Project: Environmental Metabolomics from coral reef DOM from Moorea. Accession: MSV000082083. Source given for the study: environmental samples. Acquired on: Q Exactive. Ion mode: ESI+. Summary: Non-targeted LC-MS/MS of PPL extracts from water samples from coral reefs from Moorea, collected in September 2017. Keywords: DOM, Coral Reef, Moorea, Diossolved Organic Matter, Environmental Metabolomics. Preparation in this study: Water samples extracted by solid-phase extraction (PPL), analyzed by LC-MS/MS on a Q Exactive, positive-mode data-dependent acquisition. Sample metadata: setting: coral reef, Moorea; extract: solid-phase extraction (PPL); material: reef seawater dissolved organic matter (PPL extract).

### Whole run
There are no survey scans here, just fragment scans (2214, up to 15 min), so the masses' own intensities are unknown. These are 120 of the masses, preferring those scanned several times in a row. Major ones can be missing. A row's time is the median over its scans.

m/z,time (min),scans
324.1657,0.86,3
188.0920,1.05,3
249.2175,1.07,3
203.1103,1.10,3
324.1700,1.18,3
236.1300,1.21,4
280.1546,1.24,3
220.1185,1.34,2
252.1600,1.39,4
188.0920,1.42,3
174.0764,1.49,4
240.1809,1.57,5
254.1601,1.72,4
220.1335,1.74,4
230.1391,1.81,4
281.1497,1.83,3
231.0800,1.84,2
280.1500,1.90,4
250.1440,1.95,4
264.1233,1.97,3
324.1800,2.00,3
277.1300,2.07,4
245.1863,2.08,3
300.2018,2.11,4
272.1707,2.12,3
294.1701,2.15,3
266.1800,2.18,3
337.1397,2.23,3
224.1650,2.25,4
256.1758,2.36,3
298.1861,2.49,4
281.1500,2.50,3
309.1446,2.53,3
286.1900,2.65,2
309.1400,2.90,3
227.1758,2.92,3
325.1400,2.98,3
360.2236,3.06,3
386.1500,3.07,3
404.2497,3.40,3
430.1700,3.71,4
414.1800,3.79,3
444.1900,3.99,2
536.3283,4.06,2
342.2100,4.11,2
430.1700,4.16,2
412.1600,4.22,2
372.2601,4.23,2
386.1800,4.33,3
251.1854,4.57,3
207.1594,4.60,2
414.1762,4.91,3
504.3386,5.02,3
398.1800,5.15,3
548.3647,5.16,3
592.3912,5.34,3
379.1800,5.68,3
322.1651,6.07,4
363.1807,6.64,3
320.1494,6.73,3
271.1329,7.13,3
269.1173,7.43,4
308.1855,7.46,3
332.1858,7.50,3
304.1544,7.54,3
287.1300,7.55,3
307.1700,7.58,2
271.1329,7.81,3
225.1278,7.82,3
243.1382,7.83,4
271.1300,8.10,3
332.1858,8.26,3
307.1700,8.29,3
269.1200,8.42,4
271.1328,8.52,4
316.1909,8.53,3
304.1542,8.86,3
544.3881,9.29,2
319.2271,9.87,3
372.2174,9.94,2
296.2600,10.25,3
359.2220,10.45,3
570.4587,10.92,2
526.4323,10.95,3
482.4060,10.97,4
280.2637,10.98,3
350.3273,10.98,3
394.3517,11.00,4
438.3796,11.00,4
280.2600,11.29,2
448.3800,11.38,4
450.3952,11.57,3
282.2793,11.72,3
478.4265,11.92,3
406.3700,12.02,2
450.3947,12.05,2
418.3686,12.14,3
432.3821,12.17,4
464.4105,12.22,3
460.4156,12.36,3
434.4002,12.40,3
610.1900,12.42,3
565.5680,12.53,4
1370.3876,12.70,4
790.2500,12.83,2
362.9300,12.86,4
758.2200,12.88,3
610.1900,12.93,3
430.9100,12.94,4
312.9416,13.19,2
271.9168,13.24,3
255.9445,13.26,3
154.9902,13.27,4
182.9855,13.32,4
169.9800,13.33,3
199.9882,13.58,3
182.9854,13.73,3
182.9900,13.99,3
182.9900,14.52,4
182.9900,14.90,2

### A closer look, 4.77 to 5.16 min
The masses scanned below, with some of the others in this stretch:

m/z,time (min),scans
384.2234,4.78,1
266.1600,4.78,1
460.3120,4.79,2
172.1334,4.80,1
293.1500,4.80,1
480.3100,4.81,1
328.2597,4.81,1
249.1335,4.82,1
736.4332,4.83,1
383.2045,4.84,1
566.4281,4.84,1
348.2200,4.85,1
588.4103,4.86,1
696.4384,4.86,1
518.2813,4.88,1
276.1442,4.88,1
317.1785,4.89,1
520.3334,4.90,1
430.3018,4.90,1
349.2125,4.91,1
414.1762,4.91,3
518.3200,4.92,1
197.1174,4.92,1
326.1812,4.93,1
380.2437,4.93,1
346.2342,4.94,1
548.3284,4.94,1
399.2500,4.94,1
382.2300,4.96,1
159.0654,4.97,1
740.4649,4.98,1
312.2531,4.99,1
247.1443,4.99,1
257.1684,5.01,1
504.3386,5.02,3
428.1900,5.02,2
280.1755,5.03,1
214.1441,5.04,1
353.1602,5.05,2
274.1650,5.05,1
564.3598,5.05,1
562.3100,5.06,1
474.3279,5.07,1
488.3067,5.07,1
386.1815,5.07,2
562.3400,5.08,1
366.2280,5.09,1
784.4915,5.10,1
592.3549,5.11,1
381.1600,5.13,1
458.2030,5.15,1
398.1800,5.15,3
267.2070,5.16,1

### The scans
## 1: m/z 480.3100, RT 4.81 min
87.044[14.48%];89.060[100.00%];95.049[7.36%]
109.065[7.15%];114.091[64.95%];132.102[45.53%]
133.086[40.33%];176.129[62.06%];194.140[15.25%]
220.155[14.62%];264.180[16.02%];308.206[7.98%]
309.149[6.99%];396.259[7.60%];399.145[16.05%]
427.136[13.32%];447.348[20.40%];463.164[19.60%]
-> Candidate ion formulas, none certain: C23H47NO7P+, score 0.20. Low-mass fragments fit 133.086 C6H13O3+, 132.102 C6H14NO2+, 114.091 C6H12NO+, 109.065 C7H9O+, 95.049 C6H7O+, 89.060 C4H9O2+, 87.044 C4H7O2+.

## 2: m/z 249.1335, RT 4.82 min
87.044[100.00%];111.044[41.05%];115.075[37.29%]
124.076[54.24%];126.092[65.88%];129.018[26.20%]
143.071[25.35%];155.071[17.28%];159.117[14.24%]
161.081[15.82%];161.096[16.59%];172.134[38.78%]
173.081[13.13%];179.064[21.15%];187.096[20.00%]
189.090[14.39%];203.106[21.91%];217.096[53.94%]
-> Ion C11H21O6+, likely [M+H]+ of C11H20O6; structure open. Estimated probability 0.95.
Fragment ions: 187.096 C9H15O4+ loss of C2H6O2 | 173.081 C8H13O4+ loss of C3H8O2 | 161.081 C7H13O4+ loss of C4H8O2 | 155.071 C8H11O3+ | 143.071 C7H11O3+ | 129.018 C5H5O4+ | 115.075 C6H11O2+ | 111.044 C6H7O2+ | 87.044 C4H7O2+

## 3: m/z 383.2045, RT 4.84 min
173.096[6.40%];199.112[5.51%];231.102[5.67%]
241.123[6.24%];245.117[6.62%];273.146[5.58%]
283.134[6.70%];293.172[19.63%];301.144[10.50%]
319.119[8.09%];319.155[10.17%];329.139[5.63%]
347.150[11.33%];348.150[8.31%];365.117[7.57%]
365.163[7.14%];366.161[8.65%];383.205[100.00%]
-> No annotation.

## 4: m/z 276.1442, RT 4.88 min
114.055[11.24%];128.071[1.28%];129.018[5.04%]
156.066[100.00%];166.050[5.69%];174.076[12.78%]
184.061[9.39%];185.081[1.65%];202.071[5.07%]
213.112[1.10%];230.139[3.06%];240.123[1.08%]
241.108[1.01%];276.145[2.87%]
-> Ion C12H22NO6+, likely [M+H]+ of C12H21NO6; structure open. Estimated probability 0.97.
Fragment ions: 276.145 precursor | 202.071 C8H12NO5+ loss of C4H10O | 174.076 C7H12NO4+ | 156.066 C7H10NO3+ | 129.018 C5H5O4+ | 114.055 C5H8NO2+

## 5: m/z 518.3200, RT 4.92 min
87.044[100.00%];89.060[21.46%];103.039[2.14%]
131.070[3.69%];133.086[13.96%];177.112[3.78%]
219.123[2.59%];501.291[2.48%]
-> Ion C22H48NO12+, likely [M+NH4]+ of C22H44O12; structure open. Estimated probability 1.00.
Fragment ions: 133.086 C6H13O3+ | 89.060 C4H9O2+ | 87.044 C4H7O2+
Chance of each structure for C22H44O12 [M+NH4]+: CC(=O)OCCOCCOCCOCCOCCOCCOCCOCCOCCOCCO (in silico): 0.21 | COC(=O)CCOCCOCCOCCOCCOCCOCCOCCOCCOCCO: 0.03 | other: 0.76

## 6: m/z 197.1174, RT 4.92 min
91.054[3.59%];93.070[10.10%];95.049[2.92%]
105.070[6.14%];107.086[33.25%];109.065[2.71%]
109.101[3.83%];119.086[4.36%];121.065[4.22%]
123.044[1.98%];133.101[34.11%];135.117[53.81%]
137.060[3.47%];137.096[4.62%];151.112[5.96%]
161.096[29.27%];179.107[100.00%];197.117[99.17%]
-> C11H16O3, seen as [M+H]+. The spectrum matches Loliolide, CC1(C)CC(O)CC2(C)OC(=O)C=C12 (MSI level 2).
Fragment ions: 197.117 precursor | 179.107 C11H15O2+ loss of H2O | 161.096 C11H13O+ loss of 2 H2O | 151.112 C10H15O+ loss of CH2O2 | 137.096 C9H13O+ loss of C2H4O2 | 137.060 C8H9O2+ loss of C3H8O | 135.117 C10H15+ loss of CH2O3 | 133.101 C10H13+ loss of CH2O2 + H2O | 123.044 C7H7O2+ loss of C4H10O | 121.065 C8H9O+ loss of C3H8O2 | 119.086 C9H11+ loss of C2H6O3 | 109.101 C8H13+ loss of C3H4O3 | 109.065 C7H9O+ loss of C4H8O2 | 107.086 C8H11+ loss of C3H6O3 | 105.070 C8H9+ loss of C3H8O3 | 95.049 C6H7O+ | 93.070 C7H9+ | 91.054 C7H7+

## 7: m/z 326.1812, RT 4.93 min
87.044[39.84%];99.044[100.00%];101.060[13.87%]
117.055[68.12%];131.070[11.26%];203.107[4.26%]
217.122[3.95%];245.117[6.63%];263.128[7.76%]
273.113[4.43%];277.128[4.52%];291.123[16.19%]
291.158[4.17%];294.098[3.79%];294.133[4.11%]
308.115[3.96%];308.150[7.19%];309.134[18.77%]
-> Ion C13H28NO8+, likely [M+NH4]+ of C13H24O8; structure open. Estimated probability 0.93. Likely class: Carboxylic acids and derivatives.
Fragment ions: 277.128 C12H21O7+ | 131.070 C6H11O3+ | 117.055 C5H9O3+ | 101.060 C5H9O2+ | 99.044 C5H7O2+ | 87.044 C4H7O2+
Chance of each structure for C13H24O8 [M+NH4]+: COC(=O)CCOCCOCCOCCOCCC(=O)O: 0.26 | COC(=O)CCOCCOCCOCCOCC(=O)OC: 0.16 | other: 0.58

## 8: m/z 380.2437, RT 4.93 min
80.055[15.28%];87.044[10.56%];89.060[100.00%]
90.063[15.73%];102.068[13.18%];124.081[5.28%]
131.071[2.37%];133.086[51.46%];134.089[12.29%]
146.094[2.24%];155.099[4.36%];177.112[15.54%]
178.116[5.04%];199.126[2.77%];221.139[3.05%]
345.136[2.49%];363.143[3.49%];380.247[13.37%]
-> Ion formula probably C21H34NO5+. Estimated probability 0.67.
Fragment ions: 380.247 precursor | 87.044 C4H7O2+

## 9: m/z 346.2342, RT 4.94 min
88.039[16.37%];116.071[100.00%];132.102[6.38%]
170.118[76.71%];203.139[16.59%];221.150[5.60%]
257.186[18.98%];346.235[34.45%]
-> Ion formula probably C16H32N3O5+. Estimated probability 0.52.
Fragment ions: 346.235 precursor | 257.186 C13H25N2O3+ loss of C3H7NO2 | 221.150 C9H21N2O4+ | 203.139 C9H19N2O3+ | 170.118 C9H16NO2+ | 132.102 C6H14NO2+ | 116.071 C5H10NO2+ | 88.039 C3H6NO2+

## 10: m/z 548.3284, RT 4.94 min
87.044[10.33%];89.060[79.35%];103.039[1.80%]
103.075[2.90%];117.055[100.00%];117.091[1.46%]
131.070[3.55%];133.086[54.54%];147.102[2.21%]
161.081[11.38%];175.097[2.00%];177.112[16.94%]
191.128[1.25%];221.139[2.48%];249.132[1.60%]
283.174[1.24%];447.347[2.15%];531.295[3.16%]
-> Likely COC(=O)COCCOCCOCCOCCOCCOCCOCCOCCOCCOCCO (C23H46O13, [M+NH4]+). Estimated probability 0.73.
Fragment ions: 177.112 C8H17O4+ (*CCOCCOCCOCCO) | 161.081 C7H13O4+ | 133.086 C6H13O3+ (*CCOCCOCCO) | 117.055 C5H9O3+ | 89.060 C4H9O2+ (*CCOCCO) | 87.044 C4H7O2+
Chance of each structure for C23H46O13 [M+NH4]+: COC(=O)COCCOCCOCCOCCOCCOCCOCCOCCOCCOCCO: 0.73 | O=C(O)CCOCCOCCOCCOCCOCCOCCOCCOCCOCCOCCO: 0.04 | other: 0.23

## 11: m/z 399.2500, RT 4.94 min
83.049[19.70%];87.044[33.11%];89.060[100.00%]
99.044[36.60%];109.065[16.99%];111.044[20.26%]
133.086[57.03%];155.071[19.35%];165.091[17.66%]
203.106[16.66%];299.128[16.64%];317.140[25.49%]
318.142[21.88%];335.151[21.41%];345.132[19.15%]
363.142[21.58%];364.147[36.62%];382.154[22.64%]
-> Low-mass fragments fit 155.071 C8H11O3+, 133.086 C6H13O3+, 111.044 C6H7O2+, 109.065 C7H9O+, 99.044 C5H7O2+, 89.060 C4H9O2+, 87.044 C4H7O2+, 83.049 C5H7O+.

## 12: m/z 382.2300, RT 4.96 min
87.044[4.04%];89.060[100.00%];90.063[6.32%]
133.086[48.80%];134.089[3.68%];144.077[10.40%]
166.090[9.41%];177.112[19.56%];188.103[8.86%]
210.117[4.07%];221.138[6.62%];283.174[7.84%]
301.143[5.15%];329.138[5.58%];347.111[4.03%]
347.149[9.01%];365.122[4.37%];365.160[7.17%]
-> Low-mass fragments fit 144.077 C5H10N3O2+, 133.086 C6H13O3+, 89.060 C4H9O2+.

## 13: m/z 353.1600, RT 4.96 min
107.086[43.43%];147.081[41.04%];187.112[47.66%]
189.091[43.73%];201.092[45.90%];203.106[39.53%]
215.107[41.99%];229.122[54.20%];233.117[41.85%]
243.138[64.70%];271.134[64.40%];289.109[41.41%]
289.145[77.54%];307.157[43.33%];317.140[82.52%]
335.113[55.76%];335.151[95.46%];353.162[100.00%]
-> Ion C18H25O7+, likely [M+H]+ of C18H24O7; structure open. Estimated probability 0.85.
Fragment ions: 353.162 precursor | 271.134 C17H19O3+ | 243.138 C16H19O2+ | 233.117 C14H17O3+ | 229.122 C15H17O2+ | 215.107 C14H15O2+ | 203.106 C13H15O2+ | 201.092 C13H13O2+ | 189.091 C12H13O2+ | 187.112 C13H15O+ | 147.081 C10H11O+ | 107.086 C8H11+

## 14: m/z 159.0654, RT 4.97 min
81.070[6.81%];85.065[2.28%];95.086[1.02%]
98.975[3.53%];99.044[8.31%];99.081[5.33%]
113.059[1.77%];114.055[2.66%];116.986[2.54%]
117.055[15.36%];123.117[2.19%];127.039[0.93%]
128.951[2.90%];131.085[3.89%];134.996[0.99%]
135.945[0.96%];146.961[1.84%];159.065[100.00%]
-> Ion C7H11O4+, likely [M+H]+ of C7H10O4; structure open. Estimated probability 0.86.
Fragment ions: 159.065 precursor | 127.039 C6H7O3+ loss of CH4O | 117.055 C5H9O3+ loss of C2H2O | 113.059 C6H9O2+ loss of CH2O2 | 99.044 C5H7O2+ loss of C2H4O2 | 85.065 C5H9O+ loss of C2H2O3 | 81.070 C6H9+ loss of CH2O4

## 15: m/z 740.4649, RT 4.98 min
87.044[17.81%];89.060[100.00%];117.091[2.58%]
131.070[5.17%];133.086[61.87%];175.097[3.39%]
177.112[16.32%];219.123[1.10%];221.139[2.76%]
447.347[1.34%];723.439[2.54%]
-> Likely HO-PEG16-OH, OCCOCCOCCOCCOCCOCCOCCOCCOCCOCCOCCOCCOCCOCCOCCOCCO (C32H66O17, [M+NH4]+). Estimated probability 0.84. Likely class: Organooxygen compounds.
Fragment ions: 177.112 C8H17O4+ (*CCOCCOCCOCCO) | 133.086 C6H13O3+ (*CCOCCOCCO) | 131.070 C6H11O3+ | 89.060 C4H9O2+ (*CCOCCO) | 87.044 C4H7O2+
Chance of each structure for C32H66O17 [M+NH4]+: HO-PEG16-OH, OCCOCCOCCOCCOCCOCCOCCOCCOCCOCCOCCOCCOCCOCCOCCOCCO: 0.84 | other: 0.16

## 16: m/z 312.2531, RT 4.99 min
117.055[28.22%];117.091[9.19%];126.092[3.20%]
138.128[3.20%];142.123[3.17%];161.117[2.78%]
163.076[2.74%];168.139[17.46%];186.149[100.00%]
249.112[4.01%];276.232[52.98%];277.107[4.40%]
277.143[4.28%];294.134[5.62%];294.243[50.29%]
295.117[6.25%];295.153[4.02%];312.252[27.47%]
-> Level 4: C18H33NO3 | [M+H]+.
Fragment ions: 312.252 precursor | 294.243 C18H32NO2+ loss of H2O | 276.232 C18H30NO+ loss of 2 H2O | 186.149 C10H20NO2+ | 168.139 C10H18NO+ | 117.091 C6H13O2+ | 117.055 C5H9O3+

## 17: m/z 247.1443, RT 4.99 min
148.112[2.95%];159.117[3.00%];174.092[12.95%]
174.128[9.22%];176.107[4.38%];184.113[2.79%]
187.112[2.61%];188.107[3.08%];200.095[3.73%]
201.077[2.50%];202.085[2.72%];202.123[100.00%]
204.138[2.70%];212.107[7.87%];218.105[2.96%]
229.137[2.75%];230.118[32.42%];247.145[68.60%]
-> Ion formula C14H19N2O2+; adduct and structure open. Estimated probability 1.00.
Fragment ions: 247.145 precursor | 230.118 C14H16NO2+ loss of NH3 | 212.107 C14H14NO+ loss of H2O + NH3 | 202.123 C13H16NO+ loss of CH3NO | 176.107 C11H14NO+ loss of C3H5NO | 174.128 C12H16N+ loss of C2H3NO2 | 174.092 C11H12NO+ loss of C3H7NO

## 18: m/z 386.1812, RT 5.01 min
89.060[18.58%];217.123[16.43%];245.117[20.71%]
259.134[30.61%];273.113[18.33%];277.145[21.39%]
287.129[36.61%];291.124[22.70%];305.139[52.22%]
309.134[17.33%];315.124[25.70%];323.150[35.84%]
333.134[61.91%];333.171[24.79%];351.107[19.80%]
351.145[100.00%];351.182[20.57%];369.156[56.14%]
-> Ion C18H28NO8+, likely [M+NH4]+ of C18H24O8; structure open. Estimated probability 0.98.
Fragment ions: 369.156 C18H25O8+ loss of NH3 | 351.145 C18H23O7+ loss of H2O + NH3 | 333.134 C18H21O6+ loss of 2 H2O + NH3 | 323.150 C17H23O6+ loss of CH5NO2 | 315.124 C18H19O5+ | 309.134 C16H21O6+ loss of C2H7NO2 | 305.139 C17H21O5+ | 291.124 C16H19O5+ | 287.129 C17H19O4+ | 277.145 C16H21O4+ | 273.113 C16H17O4+ | 259.134 C16H19O3+ | 245.117 C15H17O3+ | 217.123 C14H17O2+ | 89.060 C4H9O2+

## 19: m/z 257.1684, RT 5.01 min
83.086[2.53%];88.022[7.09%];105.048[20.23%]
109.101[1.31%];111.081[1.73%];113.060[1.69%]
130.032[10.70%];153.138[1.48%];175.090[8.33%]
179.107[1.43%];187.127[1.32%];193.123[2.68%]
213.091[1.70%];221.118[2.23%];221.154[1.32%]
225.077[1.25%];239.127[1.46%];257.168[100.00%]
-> Candidate ion formulas, none certain: C13H25N2OS+, score 0.60. Top candidate: [M+H]+ of C13H24N2OS. If C13H25N2OS+: fragment formulas: 187.127 C9H19N2S+, 175.090 C7H15N2OS+, 153.138 C9H17N2+, 130.032 C5H8NOS+, 111.081 C7H11O+, 109.101 C8H13+, 105.048 C3H9N2S+, 88.022 C3H6NS+, 83.086 C6H11+.

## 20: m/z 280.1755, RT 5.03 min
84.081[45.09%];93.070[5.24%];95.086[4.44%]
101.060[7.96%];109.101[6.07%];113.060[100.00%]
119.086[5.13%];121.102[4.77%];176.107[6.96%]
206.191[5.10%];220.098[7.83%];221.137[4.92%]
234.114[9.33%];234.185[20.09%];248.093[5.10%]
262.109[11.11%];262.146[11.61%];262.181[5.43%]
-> Ion formula probably C12H26NO6+. Estimated probability 0.53.
Fragment ions: 176.107 C11H14NO+ | 121.102 C9H13+ | 119.086 C9H11+ | 113.060 C6H9O2+ | 109.101 C8H13+ | 101.060 C5H9O2+ | 95.086 C7H11+ | 93.070 C7H9+ | 84.081 C5H10N+

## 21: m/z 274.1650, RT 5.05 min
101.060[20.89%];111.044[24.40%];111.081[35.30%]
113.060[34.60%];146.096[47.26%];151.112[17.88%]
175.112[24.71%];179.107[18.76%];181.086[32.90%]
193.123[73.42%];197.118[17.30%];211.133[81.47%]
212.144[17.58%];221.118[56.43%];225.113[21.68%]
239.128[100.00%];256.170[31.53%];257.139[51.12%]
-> Ion formula C13H24NO5+; adduct and structure open. Estimated probability 1.00.
Fragment ions: 257.139 C13H21O5+ loss of NH3 | 239.128 C13H19O4+ loss of H2O + NH3 | 225.113 C12H17O4+ | 221.118 C13H17O3+ loss of 2 H2O + NH3 | 211.133 C12H19O3+ loss of CH5NO2 | 197.118 C11H17O3+ loss of C2H7NO2 | 193.123 C12H17O2+ | 181.086 C10H13O3+ | 179.107 C11H15O2+ | 175.112 C12H15O+ | 151.112 C10H15O+ | 113.060 C6H9O2+ | 111.081 C7H11O+ | 111.044 C6H7O2+ | 101.060 C5H9O2+

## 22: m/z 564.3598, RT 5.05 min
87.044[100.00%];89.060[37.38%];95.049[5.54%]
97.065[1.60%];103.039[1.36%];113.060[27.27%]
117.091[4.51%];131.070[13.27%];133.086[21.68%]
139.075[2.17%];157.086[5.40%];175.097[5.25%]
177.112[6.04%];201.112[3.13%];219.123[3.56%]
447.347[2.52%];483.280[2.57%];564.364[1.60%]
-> Likely dodecaethylene glycol, OCCOCCOCCOCCOCCOCCOCCOCCOCCOCCOCCOCCO (C24H50O13, [M+NH4]+). Estimated probability 0.86.
Fragment ions: 564.364 precursor | 177.112 C8H17O4+ (*CCOCCOCCOCCO) | 175.097 C8H15O4+ | 157.086 C8H13O3+ | 133.086 C6H13O3+ (*CCOCCOCCO) | 131.070 C6H11O3+ | 117.091 C6H13O2+ | 113.060 C6H9O2+ | 95.049 C6H7O+ | 89.060 C4H9O2+ (*CCOCCO) | 87.044 C4H7O2+
Chance of each structure for C24H50O13 [M+NH4]+: dodecaethylene glycol, OCCOCCOCCOCCOCCOCCOCCOCCOCCOCCOCCOCCO: 0.86 | other: 0.14

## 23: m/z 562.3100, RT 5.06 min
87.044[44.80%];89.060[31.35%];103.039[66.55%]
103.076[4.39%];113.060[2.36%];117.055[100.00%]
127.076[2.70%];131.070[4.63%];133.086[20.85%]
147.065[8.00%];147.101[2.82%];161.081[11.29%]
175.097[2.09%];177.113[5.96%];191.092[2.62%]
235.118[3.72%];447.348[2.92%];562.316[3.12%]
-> [M+NH4]+ of C23H44O14; best candidate, uncertain: COC(=O)COCCOCCOCCOCCOCCOCCOCCOCCOCCOCC(=O)O. Estimated probability 0.62. Likely class: Carboxylic acids and derivatives.
Fragment ions: 177.113 C8H17O4+ | 161.081 C7H13O4+ | 147.065 C6H11O4+ | 133.086 C6H13O3+ | 131.070 C6H11O3+ | 117.055 C5H9O3+ | 103.076 C5H11O2+ | 103.039 C4H7O3+ | 89.060 C4H9O2+ | 87.044 C4H7O2+
Chance of each structure for C23H44O14 [M+NH4]+: COC(=O)COCCOCCOCCOCCOCCOCCOCCOCCOCCOCC(=O)O: 0.62 | other: 0.38

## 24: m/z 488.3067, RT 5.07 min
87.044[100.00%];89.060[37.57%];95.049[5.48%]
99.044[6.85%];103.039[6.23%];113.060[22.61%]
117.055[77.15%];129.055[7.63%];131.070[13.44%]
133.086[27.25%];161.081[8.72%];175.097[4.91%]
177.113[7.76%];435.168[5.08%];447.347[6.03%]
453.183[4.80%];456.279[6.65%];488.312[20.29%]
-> Ion C21H46NO11+, likely [M+NH4]+ of C21H42O11; structure open. Estimated probability 0.88.
Fragment ions: 488.312 precursor | 177.113 C8H17O4+ | 175.097 C8H15O4+ | 161.081 C7H13O4+ | 133.086 C6H13O3+ | 131.070 C6H11O3+ | 129.055 C6H9O3+ | 117.055 C5H9O3+ | 113.060 C6H9O2+ | 103.039 C4H7O3+ | 99.044 C5H7O2+ | 95.049 C6H7O+ | 89.060 C4H9O2+ | 87.044 C4H7O2+
Chance of each structure: OCCOCCOCCOCCOCCOCCOCCOCCOCCOCC1CO1 as [M+NH4]+: 0.11 | COCCOCCOCCOCCOCCOCCOCCOCCOCCC(=O)OC as [M+NH4]+: 0.09 | NCOCCOCCOCCOCCOCCOCCOCCOCCOCCOCCO as [M+H]+: 0.05 | other: 0.75

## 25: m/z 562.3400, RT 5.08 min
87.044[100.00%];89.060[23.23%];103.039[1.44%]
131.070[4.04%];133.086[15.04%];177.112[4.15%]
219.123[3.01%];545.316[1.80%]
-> Candidate ion formulas, none certain: C28H52NO8S+, score 0.51; C31H48NO8+, score 0.09. If C28H52NO8S+: assigned ions: 131.070 C6H11O3+, 87.044 C4H7O2+.

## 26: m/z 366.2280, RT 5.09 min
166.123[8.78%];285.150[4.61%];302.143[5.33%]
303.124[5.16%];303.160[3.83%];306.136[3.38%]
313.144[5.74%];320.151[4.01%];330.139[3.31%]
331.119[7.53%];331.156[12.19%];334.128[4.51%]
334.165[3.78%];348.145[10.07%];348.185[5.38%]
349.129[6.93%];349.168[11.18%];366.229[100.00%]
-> Low-mass fragments fit 166.123 C10H16NO+.

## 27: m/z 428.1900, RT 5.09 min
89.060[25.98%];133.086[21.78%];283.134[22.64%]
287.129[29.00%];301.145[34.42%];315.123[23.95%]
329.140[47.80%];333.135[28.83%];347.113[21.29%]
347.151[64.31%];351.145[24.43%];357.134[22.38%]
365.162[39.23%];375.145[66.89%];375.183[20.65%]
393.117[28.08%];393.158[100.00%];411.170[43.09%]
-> Ion C20H30NO9+, likely [M+NH4]+ of C20H26O9; structure open. Estimated probability 0.97.
Fragment ions: 375.145 C20H23O7+ loss of 2 H2O + NH3 | 357.134 C20H21O6+ | 351.145 C18H23O7+ loss of C2H7NO2 | 347.113 C18H19O7+ | 333.135 C18H21O6+ | 329.140 C19H21O5+ | 315.123 C18H19O5+ | 301.145 C18H21O4+ | 287.129 C17H19O4+ | 283.134 C18H19O3+ | 133.086 C6H13O3+ | 89.060 C4H9O2+

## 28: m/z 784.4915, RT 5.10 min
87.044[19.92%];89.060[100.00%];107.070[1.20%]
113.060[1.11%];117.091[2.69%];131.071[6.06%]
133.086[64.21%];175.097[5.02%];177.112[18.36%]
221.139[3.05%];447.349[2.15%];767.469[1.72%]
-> Likely HO-PEG17-OH, OCCOCCOCCOCCOCCOCCOCCOCCOCCOCCOCCOCCOCCOCCOCCOCCOCCO (C34H70O18, [M+NH4]+). Estimated probability 0.87.
Fragment ions: 177.112 C8H17O4+ (*CCOCCOCCOCCO) | 175.097 C8H15O4+ | 133.086 C6H13O3+ (*CCOCCOCCO) | 131.071 C6H11O3+ | 89.060 C4H9O2+ (*CCOCCO) | 87.044 C4H7O2+
Chance of each structure for C34H70O18 [M+NH4]+: HO-PEG17-OH, OCCOCCOCCOCCOCCOCCOCCOCCOCCOCCOCCOCCOCCOCCOCCOCCOCCO: 0.87 | other: 0.13

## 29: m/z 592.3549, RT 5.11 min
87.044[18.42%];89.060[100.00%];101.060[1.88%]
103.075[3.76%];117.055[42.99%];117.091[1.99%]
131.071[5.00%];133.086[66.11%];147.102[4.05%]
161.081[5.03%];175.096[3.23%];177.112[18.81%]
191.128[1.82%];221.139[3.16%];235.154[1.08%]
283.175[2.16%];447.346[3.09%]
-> Likely COC(=O)COCCOCCOCCOCCOCCOCCOCCOCCOCCOCCOCCO (C25H50O14, [M+NH4]+). Estimated probability 0.72. Likely class: Carboxylic acids and derivatives.
Fragment ions: 177.112 C8H17O4+ (*CCOCCOCCOCCO) | 161.081 C7H13O4+ | 147.102 C7H15O3+ | 133.086 C6H13O3+ (*CCOCCOCCO) | 131.071 C6H11O3+ | 117.055 C5H9O3+ | 89.060 C4H9O2+ (*CCOCCO) | 87.044 C4H7O2+
Chance of each structure for C25H50O14 [M+NH4]+: COC(=O)COCCOCCOCCOCCOCCOCCOCCOCCOCCOCCOCCO: 0.72 | other: 0.28

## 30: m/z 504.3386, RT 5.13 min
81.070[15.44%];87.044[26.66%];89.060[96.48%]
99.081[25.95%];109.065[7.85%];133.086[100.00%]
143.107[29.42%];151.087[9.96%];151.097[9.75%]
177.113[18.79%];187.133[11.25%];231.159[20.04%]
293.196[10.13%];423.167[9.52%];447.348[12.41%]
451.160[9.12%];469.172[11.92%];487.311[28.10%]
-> Ion C22H50NO11+, likely [M+NH4]+ of C22H46O11; structure open. Estimated probability 0.95.
Fragment ions: 487.311 C22H47O11+ loss of NH3 | 231.159 C12H23O4+ | 187.133 C10H19O3+ | 177.113 C8H17O4+ | 151.097 C6H15O4+ | 143.107 C8H15O2+ | 133.086 C6H13O3+ | 109.065 C7H9O+ | 99.081 C6H11O+ | 89.060 C4H9O2+ | 87.044 C4H7O2+ | 81.070 C6H9+

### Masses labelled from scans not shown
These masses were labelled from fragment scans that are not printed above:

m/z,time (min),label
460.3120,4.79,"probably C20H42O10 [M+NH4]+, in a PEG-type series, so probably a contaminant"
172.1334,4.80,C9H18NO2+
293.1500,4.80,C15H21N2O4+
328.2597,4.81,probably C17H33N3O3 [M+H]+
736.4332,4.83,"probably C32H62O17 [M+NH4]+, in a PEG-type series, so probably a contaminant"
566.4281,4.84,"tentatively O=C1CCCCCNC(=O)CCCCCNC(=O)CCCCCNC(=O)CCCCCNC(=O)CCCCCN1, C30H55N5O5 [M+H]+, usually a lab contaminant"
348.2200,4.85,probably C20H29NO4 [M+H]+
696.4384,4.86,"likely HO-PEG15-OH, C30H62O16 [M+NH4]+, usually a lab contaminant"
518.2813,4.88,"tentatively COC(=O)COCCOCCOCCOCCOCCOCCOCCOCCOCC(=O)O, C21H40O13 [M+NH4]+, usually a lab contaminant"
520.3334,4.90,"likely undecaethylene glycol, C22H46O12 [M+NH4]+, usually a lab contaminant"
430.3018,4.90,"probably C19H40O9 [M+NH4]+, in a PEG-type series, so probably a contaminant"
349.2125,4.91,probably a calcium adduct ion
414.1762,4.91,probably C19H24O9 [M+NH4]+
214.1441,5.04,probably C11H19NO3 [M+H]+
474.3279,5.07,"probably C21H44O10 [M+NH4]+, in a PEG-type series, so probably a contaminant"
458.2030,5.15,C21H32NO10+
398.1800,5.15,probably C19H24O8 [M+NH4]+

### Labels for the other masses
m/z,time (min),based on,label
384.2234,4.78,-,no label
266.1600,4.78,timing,probably [M+NH4]+ of the molecule that gives 249.1335 (C11H20O6)
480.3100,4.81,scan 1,no label
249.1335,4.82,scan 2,probably C11H20O6 [M+H]+
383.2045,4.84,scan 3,no label
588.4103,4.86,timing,"probably [M+Na]+ of the molecule that gives 566.4281 (C30H55N5O5), usually a lab contaminant"
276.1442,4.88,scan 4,probably C12H21NO6 [M+H]+
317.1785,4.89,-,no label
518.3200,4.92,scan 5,probably C22H44O12 [M+NH4]+
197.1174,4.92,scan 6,"putatively Loliolide, C11H16O3 [M+H]+"
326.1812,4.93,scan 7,probably C13H24O8 [M+NH4]+
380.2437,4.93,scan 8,tentatively C21H34NO5+
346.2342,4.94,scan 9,tentatively C16H32N3O5+
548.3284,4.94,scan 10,"likely COC(=O)COCCOCCOCCOCCOCCOCCOCCOCCOCCOCCO, C23H46O13 [M+NH4]+, usually a lab contaminant"
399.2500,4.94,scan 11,no label
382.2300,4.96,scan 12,no label
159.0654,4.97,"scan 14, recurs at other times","probably C7H10O4 [M+H]+ (perhaps background, or a peak's tail)"
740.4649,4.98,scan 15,"likely HO-PEG16-OH, C32H66O17 [M+NH4]+, usually a lab contaminant"
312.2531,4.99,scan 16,probably C18H33NO3 [M+H]+
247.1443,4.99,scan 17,C14H19N2O2+
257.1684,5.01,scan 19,no label
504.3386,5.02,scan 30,"probably C22H46O11 [M+NH4]+, in a PEG-type series, so probably a contaminant"
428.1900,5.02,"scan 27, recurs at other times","probably C20H26O9 [M+NH4]+ (perhaps background, or a peak's tail)"
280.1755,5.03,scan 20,tentatively C12H26NO6+
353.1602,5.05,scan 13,probably C18H24O7 [M+H]+
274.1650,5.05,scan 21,C13H24NO5+
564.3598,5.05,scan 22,"likely dodecaethylene glycol, C24H50O13 [M+NH4]+, usually a lab contaminant"
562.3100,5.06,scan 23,"tentatively COC(=O)COCCOCCOCCOCCOCCOCCOCCOCCOCCOCC(=O)O, C23H44O14 [M+NH4]+, usually a lab contaminant"
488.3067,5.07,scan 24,probably C21H42O11 [M+NH4]+
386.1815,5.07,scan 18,probably C18H24O8 [M+NH4]+
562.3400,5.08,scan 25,no label
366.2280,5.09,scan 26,no label
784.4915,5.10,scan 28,"likely HO-PEG17-OH, C34H70O18 [M+NH4]+, usually a lab contaminant"
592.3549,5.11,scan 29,"likely COC(=O)COCCOCCOCCOCCOCCOCCOCCOCCOCCOCCOCCO, C25H50O14 [M+NH4]+, usually a lab contaminant"
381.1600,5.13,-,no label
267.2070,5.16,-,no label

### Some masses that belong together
- At 4.82 min, 2 masses probably come from one molecule, C11H20O6: 249.1335 [M+H]+ and 266.1600 [M+NH4]+.
- At 4.84 min, 2 masses probably come from one molecule, tentatively O=C1CCCCCNC(=O)CCCCCNC(=O)CCCCCNC(=O)CCCCCNC(=O)CCCCCN1 (C30H55N5O5), usually a lab contaminant: 566.4281 [M+H]+ and 588.4103 [M+Na]+.